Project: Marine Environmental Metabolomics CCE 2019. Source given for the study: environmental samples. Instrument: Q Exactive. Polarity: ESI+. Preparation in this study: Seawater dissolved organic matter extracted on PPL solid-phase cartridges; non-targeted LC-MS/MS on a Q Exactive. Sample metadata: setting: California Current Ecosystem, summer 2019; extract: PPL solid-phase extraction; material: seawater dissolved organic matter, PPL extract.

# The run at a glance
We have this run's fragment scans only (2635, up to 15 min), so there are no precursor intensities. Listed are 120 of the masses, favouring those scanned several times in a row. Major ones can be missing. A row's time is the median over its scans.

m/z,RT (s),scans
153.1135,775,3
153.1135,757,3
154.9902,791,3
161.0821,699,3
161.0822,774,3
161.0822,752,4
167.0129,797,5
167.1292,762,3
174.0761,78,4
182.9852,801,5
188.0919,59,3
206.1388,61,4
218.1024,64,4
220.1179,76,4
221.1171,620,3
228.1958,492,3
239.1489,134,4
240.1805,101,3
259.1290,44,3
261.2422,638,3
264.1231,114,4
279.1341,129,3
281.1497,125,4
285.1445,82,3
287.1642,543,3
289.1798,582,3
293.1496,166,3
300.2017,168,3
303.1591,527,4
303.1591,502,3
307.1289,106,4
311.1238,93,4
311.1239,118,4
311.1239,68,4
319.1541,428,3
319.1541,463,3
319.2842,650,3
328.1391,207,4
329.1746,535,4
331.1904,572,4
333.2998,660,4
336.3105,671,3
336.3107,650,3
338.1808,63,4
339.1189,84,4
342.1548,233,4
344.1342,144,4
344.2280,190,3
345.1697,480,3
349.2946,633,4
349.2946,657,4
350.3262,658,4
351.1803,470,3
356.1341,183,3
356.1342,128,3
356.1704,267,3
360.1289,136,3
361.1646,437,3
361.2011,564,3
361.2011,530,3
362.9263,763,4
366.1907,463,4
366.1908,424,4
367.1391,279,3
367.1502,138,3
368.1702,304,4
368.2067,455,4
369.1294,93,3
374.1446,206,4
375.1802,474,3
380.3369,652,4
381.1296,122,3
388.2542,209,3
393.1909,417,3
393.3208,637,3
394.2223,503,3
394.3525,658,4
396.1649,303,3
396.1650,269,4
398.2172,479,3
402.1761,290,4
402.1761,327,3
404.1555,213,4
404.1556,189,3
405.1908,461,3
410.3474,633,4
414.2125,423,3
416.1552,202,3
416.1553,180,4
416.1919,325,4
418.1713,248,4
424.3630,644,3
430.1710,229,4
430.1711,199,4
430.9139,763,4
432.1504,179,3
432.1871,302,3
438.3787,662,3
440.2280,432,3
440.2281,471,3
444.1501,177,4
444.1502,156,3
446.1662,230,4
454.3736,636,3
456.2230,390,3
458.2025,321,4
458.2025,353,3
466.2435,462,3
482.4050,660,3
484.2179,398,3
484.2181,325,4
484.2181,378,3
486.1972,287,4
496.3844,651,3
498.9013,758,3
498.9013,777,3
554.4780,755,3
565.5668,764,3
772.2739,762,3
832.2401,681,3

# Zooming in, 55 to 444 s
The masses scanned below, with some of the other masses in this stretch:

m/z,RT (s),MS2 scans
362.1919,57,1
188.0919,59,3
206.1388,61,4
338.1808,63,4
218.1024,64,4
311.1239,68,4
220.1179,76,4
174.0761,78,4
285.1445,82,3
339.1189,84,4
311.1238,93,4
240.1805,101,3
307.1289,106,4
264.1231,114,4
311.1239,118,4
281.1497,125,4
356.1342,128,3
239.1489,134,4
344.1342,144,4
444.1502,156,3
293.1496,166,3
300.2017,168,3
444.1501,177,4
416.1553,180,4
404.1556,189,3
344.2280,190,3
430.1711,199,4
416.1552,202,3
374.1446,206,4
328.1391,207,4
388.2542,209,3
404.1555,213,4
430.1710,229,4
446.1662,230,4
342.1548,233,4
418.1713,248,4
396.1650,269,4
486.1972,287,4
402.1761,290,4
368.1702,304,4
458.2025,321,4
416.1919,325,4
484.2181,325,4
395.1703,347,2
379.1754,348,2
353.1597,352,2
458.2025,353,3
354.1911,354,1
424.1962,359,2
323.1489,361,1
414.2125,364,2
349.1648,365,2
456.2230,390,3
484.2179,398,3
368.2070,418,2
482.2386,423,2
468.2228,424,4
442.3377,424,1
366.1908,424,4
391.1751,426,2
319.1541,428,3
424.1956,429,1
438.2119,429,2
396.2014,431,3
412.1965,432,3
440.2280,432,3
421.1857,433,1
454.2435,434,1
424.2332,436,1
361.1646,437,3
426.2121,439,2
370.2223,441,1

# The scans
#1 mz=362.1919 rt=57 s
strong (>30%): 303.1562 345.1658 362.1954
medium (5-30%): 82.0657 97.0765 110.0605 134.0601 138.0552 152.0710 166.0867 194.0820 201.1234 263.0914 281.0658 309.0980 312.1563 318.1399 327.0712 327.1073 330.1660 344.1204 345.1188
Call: Ion formula probably C15H28N3O7+. This scan alone may not settle the call.
Peak assignments: 82.0657 = C5H8N+; 97.0765 = C5H9N2+; 110.0605 = C6H8NO+; 134.0601 = C8H8NO+; 138.0552 = C7H8NO2+; 152.0710 = C8H10NO2+; 166.0867 = C9H12NO2+; 194.0820 = C10H12NO3+; 201.1234 = C9H17N2O3+; 303.1562 = C13H23N2O6+; 312.1563 = C14H22N3O5+; 330.1660 = C14H24N3O6+; 345.1658 = C15H25N2O7+; 362.1954 = C15H28N3O7+ (precursor)

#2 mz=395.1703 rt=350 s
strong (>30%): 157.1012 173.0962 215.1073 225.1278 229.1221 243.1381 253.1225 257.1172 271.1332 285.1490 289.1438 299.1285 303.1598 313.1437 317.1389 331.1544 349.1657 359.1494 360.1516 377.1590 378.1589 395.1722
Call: Likely formula C20H26O8 ([M+H]+, ion C20H27O8+). Likely class: Prenol lipids.
Peak assignments: 157.1012 = C12H13+; 173.0962 = C12H13O+; 215.1073 = C14H15O2+; 225.1278 = C16H17O+; 243.1381 = C16H19O2+; 253.1225 = C17H17O2+; 257.1172 = C16H17O3+; 271.1332 = C17H19O3+; 285.1490 = C18H21O3+; 289.1438 = C17H21O4+; 299.1285 = C18H19O4+; 303.1598 = C18H23O4+; 313.1437 = C19H21O4+; 317.1389 = C18H21O5+; 331.1544 = C19H23O5+; 349.1657 = C19H25O6+; 359.1494 = C20H23O6+; 395.1722 = C20H27O8+ (precursor)

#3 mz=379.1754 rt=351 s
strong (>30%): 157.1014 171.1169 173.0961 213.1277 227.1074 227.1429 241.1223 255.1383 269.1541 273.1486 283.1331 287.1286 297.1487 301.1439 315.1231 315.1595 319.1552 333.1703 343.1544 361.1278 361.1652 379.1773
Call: Ion formula C20H27O7+; adduct and structure open.
Peak assignments: 157.1014 = C12H13+; 171.1169 = C13H15+; 173.0961 = C12H13O+; 213.1277 = C15H17O+; 227.1074 = C15H15O2+; 227.1429 = C16H19O+; 241.1223 = C16H17O2+; 255.1383 = C17H19O2+; 269.1541 = C18H21O2+; 273.1486 = C17H21O3+; 283.1331 = C18H19O3+; 287.1286 = C17H19O4+; 297.1487 = C19H21O3+; 301.1439 = C18H21O4+; 315.1231 = C18H19O5+; 315.1595 = C19H23O4+; 319.1552 = C18H23O5+; 333.1703 = C19H25O5+; 343.1544 = C20H23O5+; 361.1652 = C20H25O6+; 379.1773 = C20H27O7+ (precursor)

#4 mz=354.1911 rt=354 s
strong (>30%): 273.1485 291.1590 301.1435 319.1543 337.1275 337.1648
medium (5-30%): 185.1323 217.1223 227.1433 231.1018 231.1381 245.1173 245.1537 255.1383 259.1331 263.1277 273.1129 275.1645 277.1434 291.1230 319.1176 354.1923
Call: Likely formula C18H24O6 ([M+NH4]+, ion C18H28NO6+).
Peak assignments: 185.1323 = C14H17+; 217.1223 = C14H17O2+; 227.1433 = C16H19O+; 231.1381 = C15H19O2+; 245.1173 = C15H17O3+; 245.1537 = C16H21O2+; 255.1383 = C17H19O2+; 259.1331 = C16H19O3+; 263.1277 = C15H19O4+; 273.1129 = C16H17O4+; 273.1485 = C17H21O3+; 275.1645 = C17H23O3+; 277.1434 = C16H21O4+; 291.1230 = C16H19O5+; 301.1435 = C18H21O4+; 319.1543 = C18H23O5+; 337.1648 = C18H25O6+; 354.1923 = C18H28NO6+ (precursor)

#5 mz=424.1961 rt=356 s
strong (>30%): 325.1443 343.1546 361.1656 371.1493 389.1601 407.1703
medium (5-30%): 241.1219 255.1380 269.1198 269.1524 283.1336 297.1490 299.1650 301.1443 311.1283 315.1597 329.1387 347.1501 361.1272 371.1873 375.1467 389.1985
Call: Likely formula C21H26O8 ([M+NH4]+, ion C21H30NO8+).
Peak assignments: 255.1380 = C17H19O2+; 283.1336 = C18H19O3+; 297.1490 = C19H21O3+; 299.1650 = C19H23O3+; 301.1443 = C18H21O4+; 311.1283 = C19H19O4+; 315.1597 = C19H23O4+; 325.1443 = C20H21O4+; 329.1387 = C19H21O5+; 343.1546 = C20H23O5+; 347.1501 = C19H23O6+; 361.1656 = C20H25O6+; 371.1493 = C21H23O6+; 389.1601 = C21H25O7+; 407.1703 = C21H27O8+

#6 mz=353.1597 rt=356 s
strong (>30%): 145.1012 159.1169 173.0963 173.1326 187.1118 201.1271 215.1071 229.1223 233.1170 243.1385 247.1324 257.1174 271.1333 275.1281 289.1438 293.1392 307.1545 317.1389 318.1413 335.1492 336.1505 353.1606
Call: Ion formula C18H25O7+; adduct and structure open.
Peak assignments: 145.1012 = C11H13+; 159.1169 = C12H15+; 173.0963 = C12H13O+; 173.1326 = C13H17+; 187.1118 = C13H15O+; 201.1271 = C14H17O+; 215.1071 = C14H15O2+; 229.1223 = C15H17O2+; 243.1385 = C16H19O2+; 257.1174 = C16H17O3+; 271.1333 = C17H19O3+; 275.1281 = C16H19O4+; 289.1438 = C17H21O4+; 293.1392 = C16H21O5+; 307.1545 = C17H23O5+; 317.1389 = C18H21O5+; 335.1492 = C18H23O6+; 353.1606 = C18H25O7+ (precursor)

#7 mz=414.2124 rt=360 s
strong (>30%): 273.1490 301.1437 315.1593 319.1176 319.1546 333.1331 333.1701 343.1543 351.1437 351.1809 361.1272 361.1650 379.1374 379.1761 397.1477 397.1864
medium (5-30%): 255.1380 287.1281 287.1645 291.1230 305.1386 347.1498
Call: Likely formula C20H28O8 ([M+NH4]+, ion C20H32NO8+).
Peak assignments: 255.1380 = C17H19O2+; 273.1490 = C17H21O3+; 287.1281 = C17H19O4+; 287.1645 = C18H23O3+; 301.1437 = C18H21O4+; 305.1386 = C17H21O5+; 315.1593 = C19H23O4+; 319.1176 = C17H19O6+; 319.1546 = C18H23O5+; 333.1701 = C19H25O5+; 343.1543 = C20H23O5+; 347.1498 = C19H23O6+; 351.1809 = C19H27O6+; 361.1650 = C20H25O6+; 379.1761 = C20H27O7+; 397.1864 = C20H29O8+

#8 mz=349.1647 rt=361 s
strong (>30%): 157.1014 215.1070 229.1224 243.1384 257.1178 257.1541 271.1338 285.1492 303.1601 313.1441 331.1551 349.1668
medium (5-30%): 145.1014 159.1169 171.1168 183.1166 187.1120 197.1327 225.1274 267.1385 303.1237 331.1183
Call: Ion formula C19H25O6+; adduct and structure open.
Peak assignments: 145.1014 = C11H13+; 157.1014 = C12H13+; 159.1169 = C12H15+; 171.1168 = C13H15+; 183.1166 = C14H15+; 187.1120 = C13H15O+; 197.1327 = C15H17+; 215.1070 = C14H15O2+; 225.1274 = C16H17O+; 229.1224 = C15H17O2+; 243.1384 = C16H19O2+; 257.1178 = C16H17O3+; 257.1541 = C17H21O2+; 267.1385 = C18H19O2+; 271.1338 = C17H19O3+; 285.1492 = C18H21O3+; 303.1237 = C17H19O5+; 303.1601 = C18H23O4+; 313.1441 = C19H21O4+; 331.1551 = C19H23O5+; 349.1668 = C19H25O6+ (precursor)

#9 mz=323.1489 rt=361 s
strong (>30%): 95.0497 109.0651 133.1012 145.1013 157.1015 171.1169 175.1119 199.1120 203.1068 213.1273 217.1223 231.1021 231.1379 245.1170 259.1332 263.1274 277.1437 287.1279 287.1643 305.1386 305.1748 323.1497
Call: Ion formula C17H23O6+; adduct and structure open.
Peak assignments: 95.0497 = C6H7O+; 109.0651 = C7H9O+; 133.1012 = C10H13+; 145.1013 = C11H13+; 157.1015 = C12H13+; 171.1169 = C13H15+; 175.1119 = C12H15O+; 199.1120 = C14H15O+; 203.1068 = C13H15O2+; 213.1273 = C15H17O+; 217.1223 = C14H17O2+; 231.1021 = C14H15O3+; 231.1379 = C15H19O2+; 259.1332 = C16H19O3+; 277.1437 = C16H21O4+; 287.1279 = C17H19O4+; 305.1386 = C17H21O5+; 323.1497 = C17H23O6+ (precursor)

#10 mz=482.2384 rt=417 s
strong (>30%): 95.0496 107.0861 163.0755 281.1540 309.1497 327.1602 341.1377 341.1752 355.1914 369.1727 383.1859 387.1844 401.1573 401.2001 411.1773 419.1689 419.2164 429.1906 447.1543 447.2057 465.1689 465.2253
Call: Ion formula C24H36NO9+; adduct and structure open.

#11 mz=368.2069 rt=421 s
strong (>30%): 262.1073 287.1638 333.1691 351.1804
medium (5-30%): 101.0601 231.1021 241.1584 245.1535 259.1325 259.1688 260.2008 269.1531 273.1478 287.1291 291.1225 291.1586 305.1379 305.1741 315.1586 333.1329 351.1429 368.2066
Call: Ion formula C19H30NO6+; adduct and structure open. This scan alone may not settle the call.

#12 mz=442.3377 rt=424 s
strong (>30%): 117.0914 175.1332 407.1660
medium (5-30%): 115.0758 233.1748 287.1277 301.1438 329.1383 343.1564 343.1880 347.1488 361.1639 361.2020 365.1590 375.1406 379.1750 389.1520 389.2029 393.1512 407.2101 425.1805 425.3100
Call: Likely PPG (7), CC(O)COC(C)COC(C)COC(C)COC(C)COC(C)COC(C)CO or a close isomer (C21H44O8, [M+NH4]+). Some main peaks are unassigned, so the spectrum may be mixed.

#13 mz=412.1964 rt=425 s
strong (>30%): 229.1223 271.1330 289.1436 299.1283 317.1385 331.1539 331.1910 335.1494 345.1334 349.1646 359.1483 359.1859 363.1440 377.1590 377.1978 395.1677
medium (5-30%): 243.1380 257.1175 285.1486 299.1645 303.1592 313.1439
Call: Ion formula probably C20H30NO8+. Another ion of the same compound would help confirm this.
Peak assignments: 229.1223 = C15H17O2+; 243.1380 = C16H19O2+; 271.1330 = C17H19O3+; 285.1486 = C18H21O3+; 289.1436 = C17H21O4+; 299.1283 = C18H19O4+; 299.1645 = C19H23O3+; 303.1592 = C18H23O4+; 313.1439 = C19H21O4+; 317.1385 = C18H21O5+; 331.1539 = C19H23O5+; 335.1494 = C18H23O6+; 345.1334 = C19H21O6+; 349.1646 = C19H25O6+; 363.1440 = C19H23O7+

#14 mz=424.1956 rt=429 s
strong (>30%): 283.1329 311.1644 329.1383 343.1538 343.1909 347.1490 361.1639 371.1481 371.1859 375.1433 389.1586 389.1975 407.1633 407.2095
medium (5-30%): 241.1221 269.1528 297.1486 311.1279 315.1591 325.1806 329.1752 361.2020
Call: Likely formula C21H26O8 ([M+NH4]+, ion C21H30NO8+).

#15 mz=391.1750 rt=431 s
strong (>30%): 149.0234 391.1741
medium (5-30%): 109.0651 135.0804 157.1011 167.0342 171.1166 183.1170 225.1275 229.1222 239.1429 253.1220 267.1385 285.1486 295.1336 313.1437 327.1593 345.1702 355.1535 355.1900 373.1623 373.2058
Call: Likely formula C21H26O7 ([M+H]+, ion C21H27O7+).
Peak assignments: 109.0651 = C7H9O+; 135.0804 = C9H11O+; 149.0234 = C8H5O3+; 157.1011 = C12H13+; 167.0342 = C8H7O4+; 171.1166 = C13H15+; 183.1170 = C14H15+; 225.1275 = C16H17O+; 229.1222 = C15H17O2+; 239.1429 = C17H19O+; 267.1385 = C18H19O2+; 285.1486 = C18H21O3+; 295.1336 = C19H19O3+; 313.1437 = C19H21O4+; 327.1593 = C20H23O4+; 345.1702 = C20H25O5+; 391.1741 = C21H27O7+ (precursor)

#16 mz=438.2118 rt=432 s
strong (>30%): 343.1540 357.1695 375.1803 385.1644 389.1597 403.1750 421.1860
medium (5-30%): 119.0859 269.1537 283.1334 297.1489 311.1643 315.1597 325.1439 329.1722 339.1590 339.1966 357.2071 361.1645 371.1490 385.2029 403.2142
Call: Likely formula C22H28O8 ([M+NH4]+, ion C22H32NO8+).
Peak assignments: 119.0859 = C9H11+; 269.1537 = C18H21O2+; 297.1489 = C19H21O3+; 311.1643 = C20H23O3+; 315.1597 = C19H23O4+; 325.1439 = C20H21O4+; 343.1540 = C20H23O5+; 361.1645 = C20H25O6+; 371.1490 = C21H23O6+; 375.1803 = C21H27O6+; 389.1597 = C21H25O7+; 421.1860 = C22H29O8+

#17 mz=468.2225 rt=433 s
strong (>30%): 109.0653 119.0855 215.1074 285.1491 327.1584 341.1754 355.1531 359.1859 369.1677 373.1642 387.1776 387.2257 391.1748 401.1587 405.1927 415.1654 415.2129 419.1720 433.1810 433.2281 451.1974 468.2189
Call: Likely formula C23H30O9 ([M+NH4]+, ion C23H34NO9+).
Peak assignments: 109.0653 = C7H9O+; 119.0855 = C9H11+; 215.1074 = C14H15O2+; 285.1491 = C18H21O3+; 341.1754 = C21H25O4+; 359.1859 = C21H27O5+; 405.1927 = C22H29O7+; 419.1720 = C22H27O8+; 451.1974 = C23H31O9+; 468.2189 = C23H34NO9+ (precursor)

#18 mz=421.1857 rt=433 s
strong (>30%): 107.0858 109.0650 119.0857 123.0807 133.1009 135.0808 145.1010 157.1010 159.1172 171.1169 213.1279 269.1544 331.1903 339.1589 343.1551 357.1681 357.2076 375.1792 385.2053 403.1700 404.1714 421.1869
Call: Likely formula C22H28O8 ([M+H]+, ion C22H29O8+).
Candidates for C22H28O8 [M+H]+, with the chance of each: CC(=O)OC1C(=O)OC2CC3C(C)=CC(=O)C(O)C3(C)C3C4OCC23C1C(C)C4O (in silico) 0.08; CC(=O)OC1CCC2C3(C)CC(c4ccoc4)OC(=O)C3CCC2(C)C1(O)C(=O)O 0.06; CC(=O)OC1CCC2C(=O)OC3CC4(C)OC(C5=CC(O)OC5=O)CC4(C)C1C32C 0.05; CC(=O)OC1(C)C(=O)C2OC(=O)C3(C)CCCC(C)(C23)C12CCC1(COC(=O)C1)O2 0.03; CC(=O)OC1C(C)C2CC(=O)OC3CC4C(C)=CC(=O)C(O)C4(C)C4C1(O)OCC324 (in silico) 0.03; something else 0.75
Peak assignments: 107.0858 = C8H11+; 109.0650 = C7H9O+; 119.0857 = C9H11+; 123.0807 = C8H11O+; 133.1009 = C10H13+; 135.0808 = C9H11O+; 145.1010 = C11H13+; 157.1010 = C12H13+; 159.1172 = C12H15+; 171.1169 = C13H15+; 213.1279 = C15H17O+; 269.1544 = C18H21O2+; 343.1551 = C20H23O5+; 421.1869 = C22H29O8+ (precursor)

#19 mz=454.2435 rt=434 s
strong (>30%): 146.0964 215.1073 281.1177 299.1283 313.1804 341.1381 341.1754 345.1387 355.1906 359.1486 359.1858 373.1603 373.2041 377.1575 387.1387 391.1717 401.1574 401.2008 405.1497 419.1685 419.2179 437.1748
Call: Ion formula C23H36NO8+; adduct and structure open. This scan alone may not settle the call.

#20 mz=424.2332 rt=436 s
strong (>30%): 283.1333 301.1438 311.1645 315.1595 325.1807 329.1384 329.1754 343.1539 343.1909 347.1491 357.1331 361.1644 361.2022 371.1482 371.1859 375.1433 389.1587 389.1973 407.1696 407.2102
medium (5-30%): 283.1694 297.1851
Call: Likely formula C22H30O7 ([M+NH4]+, ion C22H34NO7+).
Peak assignments: 283.1694 = C19H23O2+; 297.1851 = C20H25O2+; 311.1645 = C20H23O3+; 315.1595 = C19H23O4+; 325.1807 = C21H25O3+; 329.1384 = C19H21O5+; 329.1754 = C20H25O4+; 343.1539 = C20H23O5+; 343.1909 = C21H27O4+; 347.1491 = C19H23O6+; 361.2022 = C21H29O5+; 371.1859 = C22H27O5+; 389.1973 = C22H29O6+

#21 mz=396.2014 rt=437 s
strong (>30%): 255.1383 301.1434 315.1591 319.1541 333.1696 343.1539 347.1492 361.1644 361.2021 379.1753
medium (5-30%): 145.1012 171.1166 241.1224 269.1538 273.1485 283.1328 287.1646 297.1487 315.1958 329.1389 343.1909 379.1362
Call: Likely formula C20H26O7 ([M+NH4]+, ion C20H30NO7+).
Peak assignments: 145.1012 = C11H13+; 171.1166 = C13H15+; 255.1383 = C17H19O2+; 269.1538 = C18H21O2+; 273.1485 = C17H21O3+; 283.1328 = C18H19O3+; 287.1646 = C18H23O3+; 297.1487 = C19H21O3+; 301.1434 = C18H21O4+; 315.1591 = C19H23O4+; 319.1541 = C18H23O5+; 329.1389 = C19H21O5+; 333.1696 = C19H25O5+; 343.1539 = C20H23O5+; 347.1492 = C19H23O6+; 379.1753 = C20H27O7+

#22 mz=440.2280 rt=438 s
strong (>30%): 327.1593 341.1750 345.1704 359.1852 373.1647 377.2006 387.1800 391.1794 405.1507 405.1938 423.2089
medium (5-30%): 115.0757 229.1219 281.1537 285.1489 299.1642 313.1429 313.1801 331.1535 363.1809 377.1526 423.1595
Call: Likely formula C22H30O8 ([M+NH4]+, ion C22H34NO8+).

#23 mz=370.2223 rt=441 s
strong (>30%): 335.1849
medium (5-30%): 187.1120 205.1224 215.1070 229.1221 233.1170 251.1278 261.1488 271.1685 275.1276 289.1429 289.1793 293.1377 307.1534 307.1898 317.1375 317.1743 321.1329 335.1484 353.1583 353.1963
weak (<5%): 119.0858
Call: Likely formula C19H28O6 ([M+NH4]+, ion C19H32NO6+).

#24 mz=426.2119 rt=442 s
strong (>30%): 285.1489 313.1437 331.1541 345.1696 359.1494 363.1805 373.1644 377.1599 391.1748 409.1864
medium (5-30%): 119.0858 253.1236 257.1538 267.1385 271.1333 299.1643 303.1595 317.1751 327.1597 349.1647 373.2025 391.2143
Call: Likely formula C21H28O8 ([M+NH4]+, ion C21H32NO8+).
Peak assignments: 119.0858 = C9H11+; 257.1538 = C17H21O2+; 267.1385 = C18H19O2+; 285.1489 = C18H21O3+; 299.1643 = C19H23O3+; 303.1595 = C18H23O4+; 313.1437 = C19H21O4+; 317.1751 = C19H25O4+; 327.1597 = C20H23O4+; 331.1541 = C19H23O5+; 345.1696 = C20H25O5+; 349.1647 = C19H25O6+; 359.1494 = C20H23O6+; 363.1805 = C20H27O6+; 377.1599 = C20H25O7+; 409.1864 = C21H29O8+

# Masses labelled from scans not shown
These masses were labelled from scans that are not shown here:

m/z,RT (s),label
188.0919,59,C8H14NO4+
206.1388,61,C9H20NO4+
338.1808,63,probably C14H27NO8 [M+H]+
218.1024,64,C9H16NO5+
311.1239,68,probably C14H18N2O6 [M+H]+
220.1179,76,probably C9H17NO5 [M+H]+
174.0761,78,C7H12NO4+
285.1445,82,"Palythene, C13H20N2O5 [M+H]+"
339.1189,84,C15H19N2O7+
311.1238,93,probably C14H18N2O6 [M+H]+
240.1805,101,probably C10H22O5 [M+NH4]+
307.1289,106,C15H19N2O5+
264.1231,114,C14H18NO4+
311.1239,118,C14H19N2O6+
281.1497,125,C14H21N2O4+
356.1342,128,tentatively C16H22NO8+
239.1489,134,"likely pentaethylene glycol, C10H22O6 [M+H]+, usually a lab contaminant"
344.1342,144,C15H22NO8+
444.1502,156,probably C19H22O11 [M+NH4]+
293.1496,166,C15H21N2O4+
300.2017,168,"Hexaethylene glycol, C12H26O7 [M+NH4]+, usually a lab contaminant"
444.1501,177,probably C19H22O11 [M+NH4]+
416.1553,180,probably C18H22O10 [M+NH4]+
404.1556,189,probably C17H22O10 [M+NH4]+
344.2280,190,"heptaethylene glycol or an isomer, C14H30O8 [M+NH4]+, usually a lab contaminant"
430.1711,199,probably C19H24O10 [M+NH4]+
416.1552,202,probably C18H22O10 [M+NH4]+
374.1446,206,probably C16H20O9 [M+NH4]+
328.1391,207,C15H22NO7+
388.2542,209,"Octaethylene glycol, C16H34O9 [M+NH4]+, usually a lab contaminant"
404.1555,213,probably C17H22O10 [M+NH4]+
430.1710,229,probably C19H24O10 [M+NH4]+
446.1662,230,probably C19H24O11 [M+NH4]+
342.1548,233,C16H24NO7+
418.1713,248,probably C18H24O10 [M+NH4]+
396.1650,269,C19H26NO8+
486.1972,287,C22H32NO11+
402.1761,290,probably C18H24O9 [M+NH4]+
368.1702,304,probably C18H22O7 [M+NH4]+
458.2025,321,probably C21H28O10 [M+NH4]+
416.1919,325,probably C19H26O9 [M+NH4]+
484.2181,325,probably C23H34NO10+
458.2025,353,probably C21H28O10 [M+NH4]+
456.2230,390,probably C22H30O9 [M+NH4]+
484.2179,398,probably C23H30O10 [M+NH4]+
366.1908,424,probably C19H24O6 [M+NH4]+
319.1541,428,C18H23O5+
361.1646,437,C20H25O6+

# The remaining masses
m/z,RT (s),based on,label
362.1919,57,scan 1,tentatively C15H28N3O7+
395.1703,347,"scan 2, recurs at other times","probably C20H26O8 [M+H]+ (perhaps background, or a peak's tail)"
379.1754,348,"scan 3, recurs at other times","C20H27O7+ (perhaps background, or a peak's tail)"
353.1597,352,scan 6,C18H25O7+
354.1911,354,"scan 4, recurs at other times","probably C18H24O6 [M+NH4]+ (perhaps background, or a peak's tail)"
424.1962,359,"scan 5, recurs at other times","probably C21H26O8 [M+NH4]+ (perhaps background, or a peak's tail)"
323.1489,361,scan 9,C17H23O6+
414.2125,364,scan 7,probably C20H28O8 [M+NH4]+
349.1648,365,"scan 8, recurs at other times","C19H25O6+ (perhaps background, or a peak's tail)"
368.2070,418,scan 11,probably C19H30NO6+
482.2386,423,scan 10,probably C24H36NO9+
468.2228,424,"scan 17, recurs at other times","probably C23H30O9 [M+NH4]+ (perhaps background, or a peak's tail)"
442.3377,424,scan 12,"likely PPG (7) or an isomer, C21H44O8 [M+NH4]+ (the spectrum may be mixed), usually a lab contaminant"
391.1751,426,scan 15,probably C21H26O7 [M+H]+
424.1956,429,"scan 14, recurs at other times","probably C21H26O8 [M+NH4]+ (perhaps background, or a peak's tail)"
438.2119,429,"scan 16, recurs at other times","probably C22H28O8 [M+NH4]+ (perhaps background, or a peak's tail)"
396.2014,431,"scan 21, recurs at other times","probably C20H26O7 [M+NH4]+ (perhaps background, or a peak's tail)"
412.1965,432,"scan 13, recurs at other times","tentatively C20H30NO8+ (perhaps background, or a peak's tail)"
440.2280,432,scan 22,probably C22H30O8 [M+NH4]+
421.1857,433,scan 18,probably C22H28O8 [M+H]+
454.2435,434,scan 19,probably C23H36NO8+
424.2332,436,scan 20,probably C22H30O7 [M+NH4]+
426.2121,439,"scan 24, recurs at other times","probably C21H28O8 [M+NH4]+ (perhaps background, or a peak's tail)"
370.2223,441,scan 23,probably C19H28O6 [M+NH4]+